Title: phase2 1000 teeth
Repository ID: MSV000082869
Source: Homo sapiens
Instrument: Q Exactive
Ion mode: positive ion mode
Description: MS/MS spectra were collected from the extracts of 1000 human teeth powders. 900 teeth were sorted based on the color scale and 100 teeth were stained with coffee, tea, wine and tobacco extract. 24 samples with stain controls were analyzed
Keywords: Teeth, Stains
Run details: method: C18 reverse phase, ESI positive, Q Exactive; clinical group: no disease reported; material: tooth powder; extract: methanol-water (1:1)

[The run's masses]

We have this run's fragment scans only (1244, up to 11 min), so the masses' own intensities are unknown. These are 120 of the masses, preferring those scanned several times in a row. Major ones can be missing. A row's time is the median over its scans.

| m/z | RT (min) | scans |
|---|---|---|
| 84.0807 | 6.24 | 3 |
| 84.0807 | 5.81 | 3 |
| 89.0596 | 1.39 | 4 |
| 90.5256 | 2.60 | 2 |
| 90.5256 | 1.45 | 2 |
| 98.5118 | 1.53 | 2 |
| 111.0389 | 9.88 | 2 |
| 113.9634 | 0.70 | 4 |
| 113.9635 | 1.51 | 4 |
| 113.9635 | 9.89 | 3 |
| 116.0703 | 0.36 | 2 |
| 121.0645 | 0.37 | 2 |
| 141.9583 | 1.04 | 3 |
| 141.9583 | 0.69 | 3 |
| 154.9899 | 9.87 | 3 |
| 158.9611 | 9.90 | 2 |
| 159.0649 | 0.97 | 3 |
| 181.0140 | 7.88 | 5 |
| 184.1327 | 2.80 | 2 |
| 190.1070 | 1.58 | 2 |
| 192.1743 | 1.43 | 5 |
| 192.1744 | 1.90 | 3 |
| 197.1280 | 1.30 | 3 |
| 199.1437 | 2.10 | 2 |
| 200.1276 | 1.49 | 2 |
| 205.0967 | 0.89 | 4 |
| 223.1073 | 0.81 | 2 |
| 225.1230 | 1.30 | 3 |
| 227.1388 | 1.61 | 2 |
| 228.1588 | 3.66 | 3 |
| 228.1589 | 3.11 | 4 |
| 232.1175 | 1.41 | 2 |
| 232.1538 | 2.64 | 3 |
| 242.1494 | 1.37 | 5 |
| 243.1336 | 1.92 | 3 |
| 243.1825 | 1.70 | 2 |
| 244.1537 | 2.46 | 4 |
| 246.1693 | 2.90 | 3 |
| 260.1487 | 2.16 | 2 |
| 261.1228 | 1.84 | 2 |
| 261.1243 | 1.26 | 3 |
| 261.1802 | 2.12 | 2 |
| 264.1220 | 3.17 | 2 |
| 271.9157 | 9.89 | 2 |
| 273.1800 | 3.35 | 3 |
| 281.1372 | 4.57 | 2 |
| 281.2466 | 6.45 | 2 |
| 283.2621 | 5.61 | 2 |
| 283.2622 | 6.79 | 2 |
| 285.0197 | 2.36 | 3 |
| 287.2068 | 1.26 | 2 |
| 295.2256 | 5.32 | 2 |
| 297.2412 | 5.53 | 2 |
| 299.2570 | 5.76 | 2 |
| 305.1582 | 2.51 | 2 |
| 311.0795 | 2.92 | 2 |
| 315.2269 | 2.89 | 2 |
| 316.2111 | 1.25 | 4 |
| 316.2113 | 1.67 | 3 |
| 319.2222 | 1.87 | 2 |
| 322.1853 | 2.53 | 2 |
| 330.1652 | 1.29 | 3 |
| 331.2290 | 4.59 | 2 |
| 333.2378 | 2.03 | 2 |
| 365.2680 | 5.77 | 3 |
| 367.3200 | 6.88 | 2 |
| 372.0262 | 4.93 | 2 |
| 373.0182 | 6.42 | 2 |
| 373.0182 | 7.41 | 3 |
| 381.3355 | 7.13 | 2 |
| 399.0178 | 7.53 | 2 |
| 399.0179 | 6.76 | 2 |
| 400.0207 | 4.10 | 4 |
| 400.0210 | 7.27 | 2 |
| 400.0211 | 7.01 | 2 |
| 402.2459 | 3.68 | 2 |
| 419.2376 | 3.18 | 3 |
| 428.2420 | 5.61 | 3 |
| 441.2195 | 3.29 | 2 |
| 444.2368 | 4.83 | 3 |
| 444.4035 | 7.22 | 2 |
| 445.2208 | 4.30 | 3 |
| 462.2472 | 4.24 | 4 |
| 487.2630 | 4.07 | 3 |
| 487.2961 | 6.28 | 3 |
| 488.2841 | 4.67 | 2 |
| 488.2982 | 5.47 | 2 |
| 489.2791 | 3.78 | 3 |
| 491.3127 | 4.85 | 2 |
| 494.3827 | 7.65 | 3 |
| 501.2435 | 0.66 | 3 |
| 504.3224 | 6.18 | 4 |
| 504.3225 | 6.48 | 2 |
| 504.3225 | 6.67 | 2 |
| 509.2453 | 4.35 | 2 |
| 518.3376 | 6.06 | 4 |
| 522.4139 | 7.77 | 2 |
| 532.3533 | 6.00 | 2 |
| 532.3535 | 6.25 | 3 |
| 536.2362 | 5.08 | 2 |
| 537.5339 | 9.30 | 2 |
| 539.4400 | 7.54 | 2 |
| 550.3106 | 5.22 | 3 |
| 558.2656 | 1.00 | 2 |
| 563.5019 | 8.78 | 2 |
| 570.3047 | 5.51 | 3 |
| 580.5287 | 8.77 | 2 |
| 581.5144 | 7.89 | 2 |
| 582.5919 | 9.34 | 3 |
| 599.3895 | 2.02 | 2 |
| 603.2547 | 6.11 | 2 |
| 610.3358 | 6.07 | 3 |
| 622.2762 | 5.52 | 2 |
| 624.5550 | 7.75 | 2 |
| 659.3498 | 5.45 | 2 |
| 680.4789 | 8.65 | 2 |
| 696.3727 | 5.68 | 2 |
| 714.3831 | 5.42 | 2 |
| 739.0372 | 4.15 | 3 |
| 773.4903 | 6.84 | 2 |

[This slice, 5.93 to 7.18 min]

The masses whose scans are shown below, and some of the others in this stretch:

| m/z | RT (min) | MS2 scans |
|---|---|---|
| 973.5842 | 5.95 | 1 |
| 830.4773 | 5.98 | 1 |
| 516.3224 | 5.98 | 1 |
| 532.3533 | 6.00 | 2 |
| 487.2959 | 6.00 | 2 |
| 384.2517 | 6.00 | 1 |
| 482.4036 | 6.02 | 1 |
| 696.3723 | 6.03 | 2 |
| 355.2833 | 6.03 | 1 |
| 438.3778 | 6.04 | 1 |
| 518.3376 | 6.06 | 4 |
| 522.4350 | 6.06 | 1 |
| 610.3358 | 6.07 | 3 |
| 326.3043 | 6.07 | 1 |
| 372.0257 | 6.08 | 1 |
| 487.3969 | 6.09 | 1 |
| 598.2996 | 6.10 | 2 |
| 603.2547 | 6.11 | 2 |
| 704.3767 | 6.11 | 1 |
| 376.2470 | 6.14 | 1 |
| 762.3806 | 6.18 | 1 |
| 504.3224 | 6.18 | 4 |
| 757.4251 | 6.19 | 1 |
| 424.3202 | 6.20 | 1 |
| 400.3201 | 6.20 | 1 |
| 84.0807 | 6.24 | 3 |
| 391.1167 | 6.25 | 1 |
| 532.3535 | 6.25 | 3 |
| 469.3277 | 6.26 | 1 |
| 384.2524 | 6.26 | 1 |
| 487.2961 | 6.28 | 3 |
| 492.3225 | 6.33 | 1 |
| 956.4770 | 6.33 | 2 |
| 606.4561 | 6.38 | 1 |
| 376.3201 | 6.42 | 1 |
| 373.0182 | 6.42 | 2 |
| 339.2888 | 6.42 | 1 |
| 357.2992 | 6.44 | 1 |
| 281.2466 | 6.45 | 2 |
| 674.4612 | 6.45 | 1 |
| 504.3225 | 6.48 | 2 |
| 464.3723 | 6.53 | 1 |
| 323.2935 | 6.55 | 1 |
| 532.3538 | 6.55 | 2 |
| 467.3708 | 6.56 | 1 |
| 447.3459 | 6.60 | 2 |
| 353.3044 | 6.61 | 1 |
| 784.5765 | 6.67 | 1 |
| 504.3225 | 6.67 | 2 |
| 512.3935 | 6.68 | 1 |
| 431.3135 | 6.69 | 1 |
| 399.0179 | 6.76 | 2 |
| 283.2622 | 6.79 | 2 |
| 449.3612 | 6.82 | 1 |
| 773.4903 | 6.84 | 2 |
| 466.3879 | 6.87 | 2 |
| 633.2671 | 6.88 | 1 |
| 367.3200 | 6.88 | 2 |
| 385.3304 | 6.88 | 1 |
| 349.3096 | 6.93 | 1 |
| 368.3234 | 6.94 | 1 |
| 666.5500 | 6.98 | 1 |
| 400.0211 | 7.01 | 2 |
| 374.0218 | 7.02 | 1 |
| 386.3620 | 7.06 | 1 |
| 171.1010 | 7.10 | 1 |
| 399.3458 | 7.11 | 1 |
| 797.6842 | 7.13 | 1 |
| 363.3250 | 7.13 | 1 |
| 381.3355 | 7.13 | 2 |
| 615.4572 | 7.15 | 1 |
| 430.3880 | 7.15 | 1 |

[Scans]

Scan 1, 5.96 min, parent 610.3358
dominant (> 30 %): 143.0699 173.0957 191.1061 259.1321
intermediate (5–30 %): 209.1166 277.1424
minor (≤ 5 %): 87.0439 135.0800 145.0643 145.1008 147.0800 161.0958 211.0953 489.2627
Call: Tentative formulas, best first: C35H48NO8+, score 0.62. Assuming C35H48NO8+: fragments: 277.1424 C16H21O4+, 259.1321 C16H19O3+, 209.1166 C12H17O3+, 191.1061 C12H15O2+, 173.0957 C12H13O+, 143.0699 C7H11O3+, 135.0800 C9H11O+, 87.0439 C4H7O2+. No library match.

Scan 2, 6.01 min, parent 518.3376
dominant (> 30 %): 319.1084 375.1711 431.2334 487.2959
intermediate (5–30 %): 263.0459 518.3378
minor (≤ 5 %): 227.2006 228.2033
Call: Neutral losses: CH5N to 487.2959. Tentative formulas, best first: C30H49NO4P+, score 0.37. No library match.

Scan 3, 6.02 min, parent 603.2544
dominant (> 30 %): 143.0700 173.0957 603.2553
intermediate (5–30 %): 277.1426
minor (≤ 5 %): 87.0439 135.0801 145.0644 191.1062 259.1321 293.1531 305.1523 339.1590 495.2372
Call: Likely C=C(C)C(=O)OCC(O)COc1ccc(C(C)(C)c2ccc(OCC(COC(=O)C(=C)C)OC(=O)C(=C)C)cc2)cc1 (C33H40O9, [M+Na]+). Estimated probability 0.72.
Assigned peaks: 143.0700: C7H11O3+ (piece *CC(O)COC(=O)C(=C)C); 173.0957: C12H13O+; 191.1062: C12H15O2+; 259.1321: C16H19O3+; 277.1426: C16H21O4+ (piece *C(C)(C)c1ccc(OCC(O)COC(=O)C(=C)C)cc1); 603.2553: C33H40NaO9+ precursor
Ranked candidates for C33H40O9 [M+Na]+: C=C(C)C(=O)OCC(O)COc1ccc(C(C)(C)c2ccc(OCC(COC(=O)C(=C)C)OC(=O)C(=C)C)cc2)cc1 72%; none of these 28%

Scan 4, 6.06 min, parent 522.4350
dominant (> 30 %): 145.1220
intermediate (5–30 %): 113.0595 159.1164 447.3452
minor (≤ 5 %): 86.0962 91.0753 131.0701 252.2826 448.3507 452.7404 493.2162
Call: Ion C28H60NO7+, likely [M+NH4]+ of C28H56O7; structure open. Estimated probability 0.94.
Assigned peaks: 113.0595: C6H9O2+; 145.1220: C8H17O2+; 159.1164: C12H15+

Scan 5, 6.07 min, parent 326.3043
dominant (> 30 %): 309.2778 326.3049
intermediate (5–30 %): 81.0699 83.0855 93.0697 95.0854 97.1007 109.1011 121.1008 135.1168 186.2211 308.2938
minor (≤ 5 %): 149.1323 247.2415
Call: Tentatively the lipid NAE 18:1 (C20H39NO2, [M+H]+). Estimated probability 0.53.
Assigned peaks: 81.0699: C6H9+; 83.0855: C6H11+; 93.0697: C7H9+; 95.0854: C7H11+; 97.1007: C7H13+; 109.1011: C8H13+; 121.1008: C9H13+; 135.1168: C10H15+; 149.1323: C11H17+; 186.2211: C12H28N+; 247.2415: C18H31+; 308.2938: C20H38NO+ loss of H2O; 309.2778: C20H37O2+ loss of NH3; 326.3049: C20H40NO2+ precursor

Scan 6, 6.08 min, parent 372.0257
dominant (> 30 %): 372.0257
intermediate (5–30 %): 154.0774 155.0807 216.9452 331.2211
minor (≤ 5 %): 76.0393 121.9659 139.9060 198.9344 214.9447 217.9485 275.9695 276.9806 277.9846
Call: Reads as inorganic or metal-containing ion. Estimated probability 0.80.

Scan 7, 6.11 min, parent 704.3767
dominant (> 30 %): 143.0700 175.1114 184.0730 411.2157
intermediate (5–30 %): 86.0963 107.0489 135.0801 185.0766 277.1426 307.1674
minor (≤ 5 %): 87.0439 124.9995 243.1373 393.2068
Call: By mass alone: 143.0700 C7H11O3+, 135.0801 C9H11O+, 107.0489 C7H7O+, 86.0963 C5H12N+. Tentative formulas, best first: C41H54NO9+, score 0.30. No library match.

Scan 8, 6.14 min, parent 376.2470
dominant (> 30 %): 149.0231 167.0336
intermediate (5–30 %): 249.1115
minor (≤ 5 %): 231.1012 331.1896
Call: Ion formula C22H34NO4+; adduct and structure open. Estimated probability 0.98.
Assigned peaks: 149.0231: C8H5O3+; 167.0336: C8H7O4+; 249.1115: C14H17O4+

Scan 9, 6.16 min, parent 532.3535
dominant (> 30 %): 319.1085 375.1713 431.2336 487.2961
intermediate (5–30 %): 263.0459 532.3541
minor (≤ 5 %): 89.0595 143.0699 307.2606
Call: Neutral losses: C2H7N to 487.2961. Tentative formulas, best first: C31H51NO4P+, score 0.40. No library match.

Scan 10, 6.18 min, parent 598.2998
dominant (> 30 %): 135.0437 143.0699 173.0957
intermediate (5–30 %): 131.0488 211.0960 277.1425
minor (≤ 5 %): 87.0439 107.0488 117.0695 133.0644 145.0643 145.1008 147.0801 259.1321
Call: Comes out with scan 3, and together they fit one molecule, C33H40O9, as [M+Na]+ there and [M+NH4]+ here. Tentatively C=C(C)C(=O)OCC(O)COc1ccc(C(C)(C)c2ccc(OCC(COC(=O)C(=C)C)OC(=O)C(=C)C)cc2)cc1 (C33H40O9, [M+NH4]+). Estimated probability 0.67.
Assigned peaks: 107.0488: C7H7O+; 131.0488: C9H7O+; 135.0437: C8H7O2+; 143.0699: C7H11O3+; 145.0643: C10H9O+; 173.0957: C12H13O+; 211.0960: C11H15O4+; 277.1425: C16H21O4+
Ranked candidates for C33H40O9 [M+NH4]+: C=C(C)C(=O)OCC(O)COc1ccc(C(C)(C)c2ccc(OCC(COC(=O)C(=C)C)OC(=O)C(=C)C)cc2)cc1 67%; C=C(C)OC(=O)CC(O)COc1ccc(C(C)(C)c2ccc(OCC(COC(=O)C(=C)C)OC(=O)C(=C)C)cc2)cc1 5%; none of these 28%

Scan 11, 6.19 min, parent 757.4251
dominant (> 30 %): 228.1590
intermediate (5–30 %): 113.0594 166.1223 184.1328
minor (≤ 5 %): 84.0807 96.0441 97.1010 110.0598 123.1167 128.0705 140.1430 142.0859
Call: By mass alone: 166.1223 C10H16NO+, 113.0594 C6H9O2+. Tentative formulas, best first: C41H61N2O11+, score 0.22. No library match.

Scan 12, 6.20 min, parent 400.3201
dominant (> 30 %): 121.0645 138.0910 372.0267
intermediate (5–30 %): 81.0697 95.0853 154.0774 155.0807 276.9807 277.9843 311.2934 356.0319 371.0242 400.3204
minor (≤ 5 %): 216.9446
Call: Ion C26H42NO2+, likely [M+H]+ of C26H41NO2; structure open. Estimated probability 0.95.
Assigned peaks: 81.0697: C6H9+; 95.0853: C7H11+; 121.0645: C8H9O+; 138.0910: C8H12NO+; 154.0774: C12H10+•; 311.2934: C20H39O2+ loss of C6H3N; 400.3204: C26H42NO2+ precursor

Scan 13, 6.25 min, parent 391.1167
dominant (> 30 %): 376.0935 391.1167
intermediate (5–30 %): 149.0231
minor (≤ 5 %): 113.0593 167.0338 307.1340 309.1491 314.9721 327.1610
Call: Tentative composition C23H19O6+. Estimated probability 0.84.
Assigned peaks: 149.0231: C8H5O3+; 376.0935: C22H16O6+•; 391.1167: C23H19O6+ precursor

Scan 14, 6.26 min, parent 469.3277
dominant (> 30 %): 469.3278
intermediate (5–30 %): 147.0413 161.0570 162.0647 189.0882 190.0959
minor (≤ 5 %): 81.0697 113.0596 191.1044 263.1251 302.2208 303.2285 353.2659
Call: By mass alone: 113.0596 C6H9O2+. Tentative formulas, best first: C28H46NaO4+, score 0.16. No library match.

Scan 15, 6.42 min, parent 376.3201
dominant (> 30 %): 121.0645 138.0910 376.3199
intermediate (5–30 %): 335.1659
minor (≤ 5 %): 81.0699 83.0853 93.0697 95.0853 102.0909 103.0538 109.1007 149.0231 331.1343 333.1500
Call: C24H41NO2, [M+H]+, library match (level 2). SMILES CCCCCCCCCCCCCCCC(=O)NCCc1ccc(O)cc1 Chain isomers are possible.
Assigned peaks: 83.0853: C6H11+; 121.0645: C8H9O+; 138.0910: C8H12NO+; 376.3199: C24H42NO2+ precursor

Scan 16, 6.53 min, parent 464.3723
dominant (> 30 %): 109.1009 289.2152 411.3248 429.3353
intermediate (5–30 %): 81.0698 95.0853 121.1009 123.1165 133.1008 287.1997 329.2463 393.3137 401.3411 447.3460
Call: Ion formula C28H50NO4+; adduct and structure open. Estimated probability 1.00.
Assigned peaks: 81.0698: C6H9+; 95.0853: C7H11+; 109.1009: C8H13+; 121.1009: C9H13+; 123.1165: C9H15+; 133.1008: C10H13+; 289.2152: C19H29O2+; 393.3137: C28H41O+; 401.3411: C27H45O2+ loss of CH5NO2; 411.3248: C28H43O2+ loss of 2 H2O + NH3; 429.3353: C28H45O3+ loss of H2O + NH3; 447.3460: C28H47O4+ loss of NH3

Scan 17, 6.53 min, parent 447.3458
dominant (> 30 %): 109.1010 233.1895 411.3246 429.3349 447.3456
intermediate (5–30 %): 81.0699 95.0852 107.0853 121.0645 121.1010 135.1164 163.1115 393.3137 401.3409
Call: Ion formula C28H47O4+; adduct and structure open. Estimated probability 1.00.
Assigned peaks: 81.0699: C6H9+; 95.0852: C7H11+; 107.0853: C8H11+; 109.1010: C8H13+; 121.0645: C8H9O+; 121.1010: C9H13+; 135.1164: C10H15+; 163.1115: C11H15O+; 233.1895: C16H25O+; 393.3137: C28H41O+ loss of 3 H2O; 401.3409: C27H45O2+ loss of CH2O2; 411.3246: C28H43O2+ loss of 2 H2O; 429.3349: C28H45O3+ loss of H2O; 447.3456: C28H47O4+ precursor

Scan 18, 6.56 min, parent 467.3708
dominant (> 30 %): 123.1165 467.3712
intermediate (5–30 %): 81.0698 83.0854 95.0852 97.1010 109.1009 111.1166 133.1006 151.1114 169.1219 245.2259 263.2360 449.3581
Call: Ion formula C28H51O5+; adduct and structure open. Estimated probability 0.91.
Assigned peaks: 81.0698: C6H9+; 83.0854: C6H11+; 95.0852: C7H11+; 97.1010: C7H13+; 109.1009: C8H13+; 111.1166: C8H15+; 123.1165: C9H15+; 133.1006: C10H13+; 151.1114: C10H15O+; 169.1219: C10H17O2+; 245.2259: C18H29+; 263.2360: C18H31O+; 467.3712: C28H51O5+ precursor

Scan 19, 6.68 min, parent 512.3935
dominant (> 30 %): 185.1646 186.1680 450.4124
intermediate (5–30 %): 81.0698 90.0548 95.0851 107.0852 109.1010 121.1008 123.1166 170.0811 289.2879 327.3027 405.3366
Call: Tentative composition C29H54NO6+. This scan alone may not settle the call.

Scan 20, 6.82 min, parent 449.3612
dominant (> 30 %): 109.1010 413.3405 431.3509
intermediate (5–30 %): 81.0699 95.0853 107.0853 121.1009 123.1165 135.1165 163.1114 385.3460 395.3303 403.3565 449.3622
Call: Ion formula C28H49O4+; adduct and structure open. Estimated probability 0.99.
Assigned peaks: 81.0699: C6H9+; 95.0853: C7H11+; 107.0853: C8H11+; 109.1010: C8H13+; 121.1009: C9H13+; 123.1165: C9H15+; 135.1165: C10H15+; 163.1114: C11H15O+; 385.3460: C27H45O+ loss of CH2O2 + H2O; 395.3303: C28H43O+ loss of 3 H2O; 403.3565: C27H47O2+ loss of CH2O2; 413.3405: C28H45O2+ loss of 2 H2O; 431.3509: C28H47O3+ loss of H2O; 449.3622: C28H49O4+ precursor

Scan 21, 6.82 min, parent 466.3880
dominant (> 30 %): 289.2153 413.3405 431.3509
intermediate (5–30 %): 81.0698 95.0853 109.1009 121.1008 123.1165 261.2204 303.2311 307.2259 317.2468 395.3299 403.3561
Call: Ion C28H52NO4+, likely [M+NH4]+ of C28H48O4; structure open. Estimated probability 0.97.
Assigned peaks: 81.0698: C6H9+; 95.0853: C7H11+; 109.1009: C8H13+; 121.1008: C9H13+; 123.1165: C9H15+; 261.2204: C18H29O+; 307.2259: C19H31O3+; 395.3299: C28H43O+; 403.3561: C27H47O2+ loss of CH5NO2; 413.3405: C28H45O2+ loss of 2 H2O + NH3; 431.3509: C28H47O3+ loss of H2O + NH3

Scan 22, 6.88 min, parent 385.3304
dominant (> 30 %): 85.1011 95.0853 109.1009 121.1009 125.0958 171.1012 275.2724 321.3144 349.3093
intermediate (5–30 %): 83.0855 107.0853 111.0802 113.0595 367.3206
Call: Ion C23H45O4+, likely [M+H]+ of C23H44O4; structure open. Estimated probability 0.84.
Assigned peaks: 83.0855: C6H11+; 85.1011: C6H13+; 95.0853: C7H11+; 107.0853: C8H11+; 109.1009: C8H13+; 111.0802: C7H11O+; 113.0595: C6H9O2+; 121.1009: C9H13+; 125.0958: C8H13O+; 171.1012: C9H15O3+; 275.2724: C20H35+; 321.3144: C22H41O+ loss of CH2O2 + H2O; 349.3093: C23H41O2+ loss of 2 H2O; 367.3206: C23H43O3+ loss of H2O

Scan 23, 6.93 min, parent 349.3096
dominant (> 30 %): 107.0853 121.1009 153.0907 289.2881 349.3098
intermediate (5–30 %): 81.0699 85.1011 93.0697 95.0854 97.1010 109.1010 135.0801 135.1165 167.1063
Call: Elutes with scan 22, and together they fit one molecule, C23H44O4, as [M+H]+ there and [M+H-2H2O]+ here. That would make the ion C23H41O2+.
Assigned peaks: 81.0699: C6H9+; 85.1011: C6H13+; 93.0697: C7H9+; 95.0854: C7H11+; 97.1010: C7H13+; 107.0853: C8H11+; 109.1010: C8H13+; 121.1009: C9H13+; 135.0801: C9H11O+; 135.1165: C10H15+; 153.0907: C9H13O2+; 167.1063: C10H15O2+; 289.2881: C21H37+ loss of C2H4O2; 349.3098: C23H41O2+ precursor

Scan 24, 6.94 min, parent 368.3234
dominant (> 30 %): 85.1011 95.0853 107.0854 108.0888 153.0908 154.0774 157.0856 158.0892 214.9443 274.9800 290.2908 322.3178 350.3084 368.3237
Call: Ion formula C23H43O3+; adduct and structure open. The selected precursor is its M+1 isotope peak.

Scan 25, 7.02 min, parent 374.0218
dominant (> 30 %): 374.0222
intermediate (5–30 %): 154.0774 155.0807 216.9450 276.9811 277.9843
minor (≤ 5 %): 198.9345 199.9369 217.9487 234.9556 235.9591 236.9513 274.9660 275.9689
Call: Reads as inorganic or metal-containing ion. Estimated probability 0.80.

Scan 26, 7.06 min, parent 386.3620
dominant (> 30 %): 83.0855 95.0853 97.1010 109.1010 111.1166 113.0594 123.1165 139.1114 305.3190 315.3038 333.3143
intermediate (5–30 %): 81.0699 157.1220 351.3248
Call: Ion C23H48NO3+, likely [M+NH4]+ of C23H44O3; structure open. Estimated probability 0.88.
Assigned peaks: 81.0699: C6H9+; 83.0855: C6H11+; 95.0853: C7H11+; 97.1010: C7H13+; 109.1010: C8H13+; 111.1166: C8H15+; 113.0594: C6H9O2+; 123.1165: C9H15+; 139.1114: C9H15O+; 157.1220: C9H17O2+; 305.3190: C22H41+; 315.3038: C23H39+; 333.3143: C23H41O+ loss of 2 H2O + NH3; 351.3248: C23H43O2+ loss of H2O + NH3

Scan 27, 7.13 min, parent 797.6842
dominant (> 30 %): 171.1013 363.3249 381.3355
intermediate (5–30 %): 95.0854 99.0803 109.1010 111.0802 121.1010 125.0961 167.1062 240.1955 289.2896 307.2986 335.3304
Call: Tentative composition C48H93O8+. Estimated probability 0.78.
Assigned peaks: 95.0854: C7H11+; 99.0803: C6H11O+; 109.1010: C8H13+; 111.0802: C7H11O+; 121.1010: C9H13+; 125.0961: C8H13O+; 167.1062: C10H15O2+; 171.1013: C9H15O3+; 289.2896: C21H37+; 307.2986: C21H39O+; 335.3304: C23H43O+; 363.3249: C24H43O2+; 381.3355: C24H45O3+

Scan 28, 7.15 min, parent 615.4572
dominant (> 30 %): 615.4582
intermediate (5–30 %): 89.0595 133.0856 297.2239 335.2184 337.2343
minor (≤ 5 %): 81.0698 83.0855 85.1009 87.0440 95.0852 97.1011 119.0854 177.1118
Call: Tentative composition C36H64NaO6+. This scan alone may not settle the call. Estimated probability 0.81.
Assigned peaks: 81.0698: C6H9+; 83.0855: C6H11+; 85.1009: C6H13+; 87.0440: C4H7O2+; 95.0852: C7H11+; 97.1011: C7H13+; 119.0854: C9H11+; 335.2184: C18H32NaO4+; 337.2343: C18H34NaO4+; 615.4582: C36H64NaO6+ precursor

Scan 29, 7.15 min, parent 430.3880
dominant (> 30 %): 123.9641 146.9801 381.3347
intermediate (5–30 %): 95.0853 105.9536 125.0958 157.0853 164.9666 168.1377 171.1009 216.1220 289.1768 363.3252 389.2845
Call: Ion formula C25H52NO4+; adduct and structure open. This scan alone may not settle the call. Some main peaks are unassigned, so the spectrum may be mixed.

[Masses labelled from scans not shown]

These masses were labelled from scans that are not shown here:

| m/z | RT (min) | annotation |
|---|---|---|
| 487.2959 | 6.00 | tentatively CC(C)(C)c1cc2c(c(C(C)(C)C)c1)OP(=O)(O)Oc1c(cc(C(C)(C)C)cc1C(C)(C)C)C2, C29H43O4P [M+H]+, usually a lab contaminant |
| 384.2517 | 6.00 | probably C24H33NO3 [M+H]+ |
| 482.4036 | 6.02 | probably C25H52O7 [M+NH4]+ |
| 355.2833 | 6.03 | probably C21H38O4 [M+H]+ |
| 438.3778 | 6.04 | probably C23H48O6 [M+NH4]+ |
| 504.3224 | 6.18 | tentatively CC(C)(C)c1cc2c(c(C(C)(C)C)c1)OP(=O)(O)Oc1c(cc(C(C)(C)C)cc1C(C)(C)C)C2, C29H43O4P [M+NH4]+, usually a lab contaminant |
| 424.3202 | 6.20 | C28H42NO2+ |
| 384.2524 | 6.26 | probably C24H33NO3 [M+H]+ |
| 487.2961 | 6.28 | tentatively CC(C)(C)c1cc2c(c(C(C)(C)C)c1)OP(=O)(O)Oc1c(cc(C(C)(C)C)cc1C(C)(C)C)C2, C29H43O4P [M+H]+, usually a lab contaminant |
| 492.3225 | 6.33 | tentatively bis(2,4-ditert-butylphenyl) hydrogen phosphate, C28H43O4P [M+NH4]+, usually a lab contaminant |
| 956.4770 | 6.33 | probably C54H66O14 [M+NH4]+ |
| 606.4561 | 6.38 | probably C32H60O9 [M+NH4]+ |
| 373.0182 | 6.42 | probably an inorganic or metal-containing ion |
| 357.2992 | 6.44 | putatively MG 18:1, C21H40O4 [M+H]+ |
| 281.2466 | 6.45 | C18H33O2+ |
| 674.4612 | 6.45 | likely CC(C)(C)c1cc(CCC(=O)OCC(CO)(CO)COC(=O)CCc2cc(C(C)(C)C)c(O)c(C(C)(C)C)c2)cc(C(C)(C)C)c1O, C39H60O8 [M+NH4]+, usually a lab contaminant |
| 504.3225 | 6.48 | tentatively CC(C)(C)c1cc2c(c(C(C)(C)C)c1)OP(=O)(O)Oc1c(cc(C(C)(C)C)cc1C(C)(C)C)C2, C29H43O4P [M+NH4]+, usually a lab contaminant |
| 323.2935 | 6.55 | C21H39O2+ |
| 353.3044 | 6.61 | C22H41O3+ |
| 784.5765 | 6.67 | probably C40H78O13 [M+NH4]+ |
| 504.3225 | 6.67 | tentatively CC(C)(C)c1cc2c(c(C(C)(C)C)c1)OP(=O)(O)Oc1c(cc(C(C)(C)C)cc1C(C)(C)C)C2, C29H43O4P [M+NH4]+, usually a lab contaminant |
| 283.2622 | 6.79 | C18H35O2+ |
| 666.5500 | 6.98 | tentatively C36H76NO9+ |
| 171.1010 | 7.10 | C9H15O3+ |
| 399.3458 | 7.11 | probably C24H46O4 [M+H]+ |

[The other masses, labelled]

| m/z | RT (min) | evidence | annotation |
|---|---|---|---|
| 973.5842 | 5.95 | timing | probably [2M+H]+ of the molecule that gives 487.2959 (C29H43O4P), usually a lab contaminant |
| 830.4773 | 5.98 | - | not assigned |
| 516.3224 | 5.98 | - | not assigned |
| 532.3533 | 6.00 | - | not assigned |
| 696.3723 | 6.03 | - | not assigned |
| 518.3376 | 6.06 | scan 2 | not assigned |
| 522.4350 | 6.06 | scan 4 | probably C28H56O7 [M+NH4]+ |
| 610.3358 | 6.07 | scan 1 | not assigned |
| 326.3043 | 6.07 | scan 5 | tentatively NAE 18:1, C20H39NO2 [M+H]+ |
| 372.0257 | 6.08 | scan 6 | probably an inorganic or metal-containing ion |
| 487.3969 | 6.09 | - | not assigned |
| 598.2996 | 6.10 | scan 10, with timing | probably [M+NH4]+ of the molecule that gives 603.2547 (C33H40O9) |
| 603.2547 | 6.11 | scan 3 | likely C=C(C)C(=O)OCC(O)COc1ccc(C(C)(C)c2ccc(OCC(COC(=O)C(=C)C)OC(=O)C(=C)C)cc2)cc1, C33H40O9 [M+Na]+ |
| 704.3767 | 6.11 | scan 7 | not assigned |
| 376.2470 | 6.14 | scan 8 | C22H34NO4+ |
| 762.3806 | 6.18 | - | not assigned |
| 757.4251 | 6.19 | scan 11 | not assigned |
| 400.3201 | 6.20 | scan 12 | probably C26H41NO2 [M+H]+ |
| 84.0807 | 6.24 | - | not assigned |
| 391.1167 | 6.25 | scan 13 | tentatively C23H19O6+ |
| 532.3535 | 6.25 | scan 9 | not assigned |
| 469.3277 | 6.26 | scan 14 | not assigned |
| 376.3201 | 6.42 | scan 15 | putatively CCCCCCCCCCCCCCCC(=O)NCCc1ccc(O)cc1 or an isomer, C24H41NO2 [M+H]+ |
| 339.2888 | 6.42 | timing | probably [M+H-H2O]+ of the molecule that gives 357.2992 (putatively MG 18:1) |
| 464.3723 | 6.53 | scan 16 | C28H50NO4+ |
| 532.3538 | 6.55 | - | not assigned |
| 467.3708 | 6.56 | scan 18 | C28H51O5+ |
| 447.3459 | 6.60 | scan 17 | C28H47O4+ |
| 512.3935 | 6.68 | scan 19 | tentatively C29H54NO6+ |
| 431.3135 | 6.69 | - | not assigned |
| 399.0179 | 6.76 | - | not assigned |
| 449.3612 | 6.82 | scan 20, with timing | probably [M+H]+ of the molecule that gives 466.3879 (C28H48O4) |
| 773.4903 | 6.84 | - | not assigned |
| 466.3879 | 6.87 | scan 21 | probably C28H48O4 [M+NH4]+ |
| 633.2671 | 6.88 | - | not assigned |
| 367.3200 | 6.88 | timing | probably [M+H-H2O]+ of the molecule that gives 385.3304 (C23H44O4) |
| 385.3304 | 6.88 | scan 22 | probably C23H44O4 [M+H]+ |
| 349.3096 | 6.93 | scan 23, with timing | probably [M+H-2H2O]+ of the molecule that gives 385.3304 (C23H44O4) |
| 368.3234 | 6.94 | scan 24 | perhaps an isotope peak of C23H43O3+ |
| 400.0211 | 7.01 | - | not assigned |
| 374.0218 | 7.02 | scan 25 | probably an inorganic or metal-containing ion |
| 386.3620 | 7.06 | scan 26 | probably C23H44O3 [M+NH4]+ |
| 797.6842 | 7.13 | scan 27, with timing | probably [2M+H]+ of the molecule that gives 399.3458 (C24H46O4) |
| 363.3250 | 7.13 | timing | probably [M+H-2H2O]+ of the molecule that gives 399.3458 (C24H46O4) |
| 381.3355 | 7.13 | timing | probably [M+H-H2O]+ of the molecule that gives 399.3458 (C24H46O4) |
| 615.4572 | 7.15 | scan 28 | tentatively C36H64NaO6+ |
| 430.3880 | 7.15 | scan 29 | probably C25H52NO4+ (the spectrum may be mixed) |

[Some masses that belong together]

- At 6.00 min, 2 masses probably come from one molecule, tentatively CC(C)(C)c1cc2c(c(C(C)(C)C)c1)OP(=O)(O)Oc1c(cc(C(C)(C)C)cc1C(C)(C)C)C2 (C29H43O4P), usually a lab contaminant: 487.2959 [M+H]+ and 973.5842 [2M+H]+.
- At 6.11 min, 2 masses probably come from one molecule, likely C=C(C)C(=O)OCC(O)COc1ccc(C(C)(C)c2ccc(OCC(COC(=O)C(=C)C)OC(=O)C(=C)C)cc2)cc1 (C33H40O9): 603.2547 [M+Na]+ and 598.2996 [M+NH4]+.
- At 6.44 min, 2 masses probably come from one molecule, putatively MG 18:1 (C21H40O4): 357.2992 [M+H]+ and 339.2888 [M+H-H2O]+.
- At 6.87 min, 2 masses probably come from one molecule, C28H48O4: 466.3879 [M+NH4]+ and 449.3612 [M+H]+.
- At 6.88 min, 3 masses probably come from one molecule, C23H44O4: 385.3304 [M+H]+, 367.3200 [M+H-H2O]+ and 349.3096 [M+H-2H2O]+.
- At 7.11 min, 4 masses probably come from one molecule, C24H46O4: 399.3458 [M+H]+, 381.3355 [M+H-H2O]+, 363.3250 [M+H-2H2O]+ and 797.6842 [2M+H]+.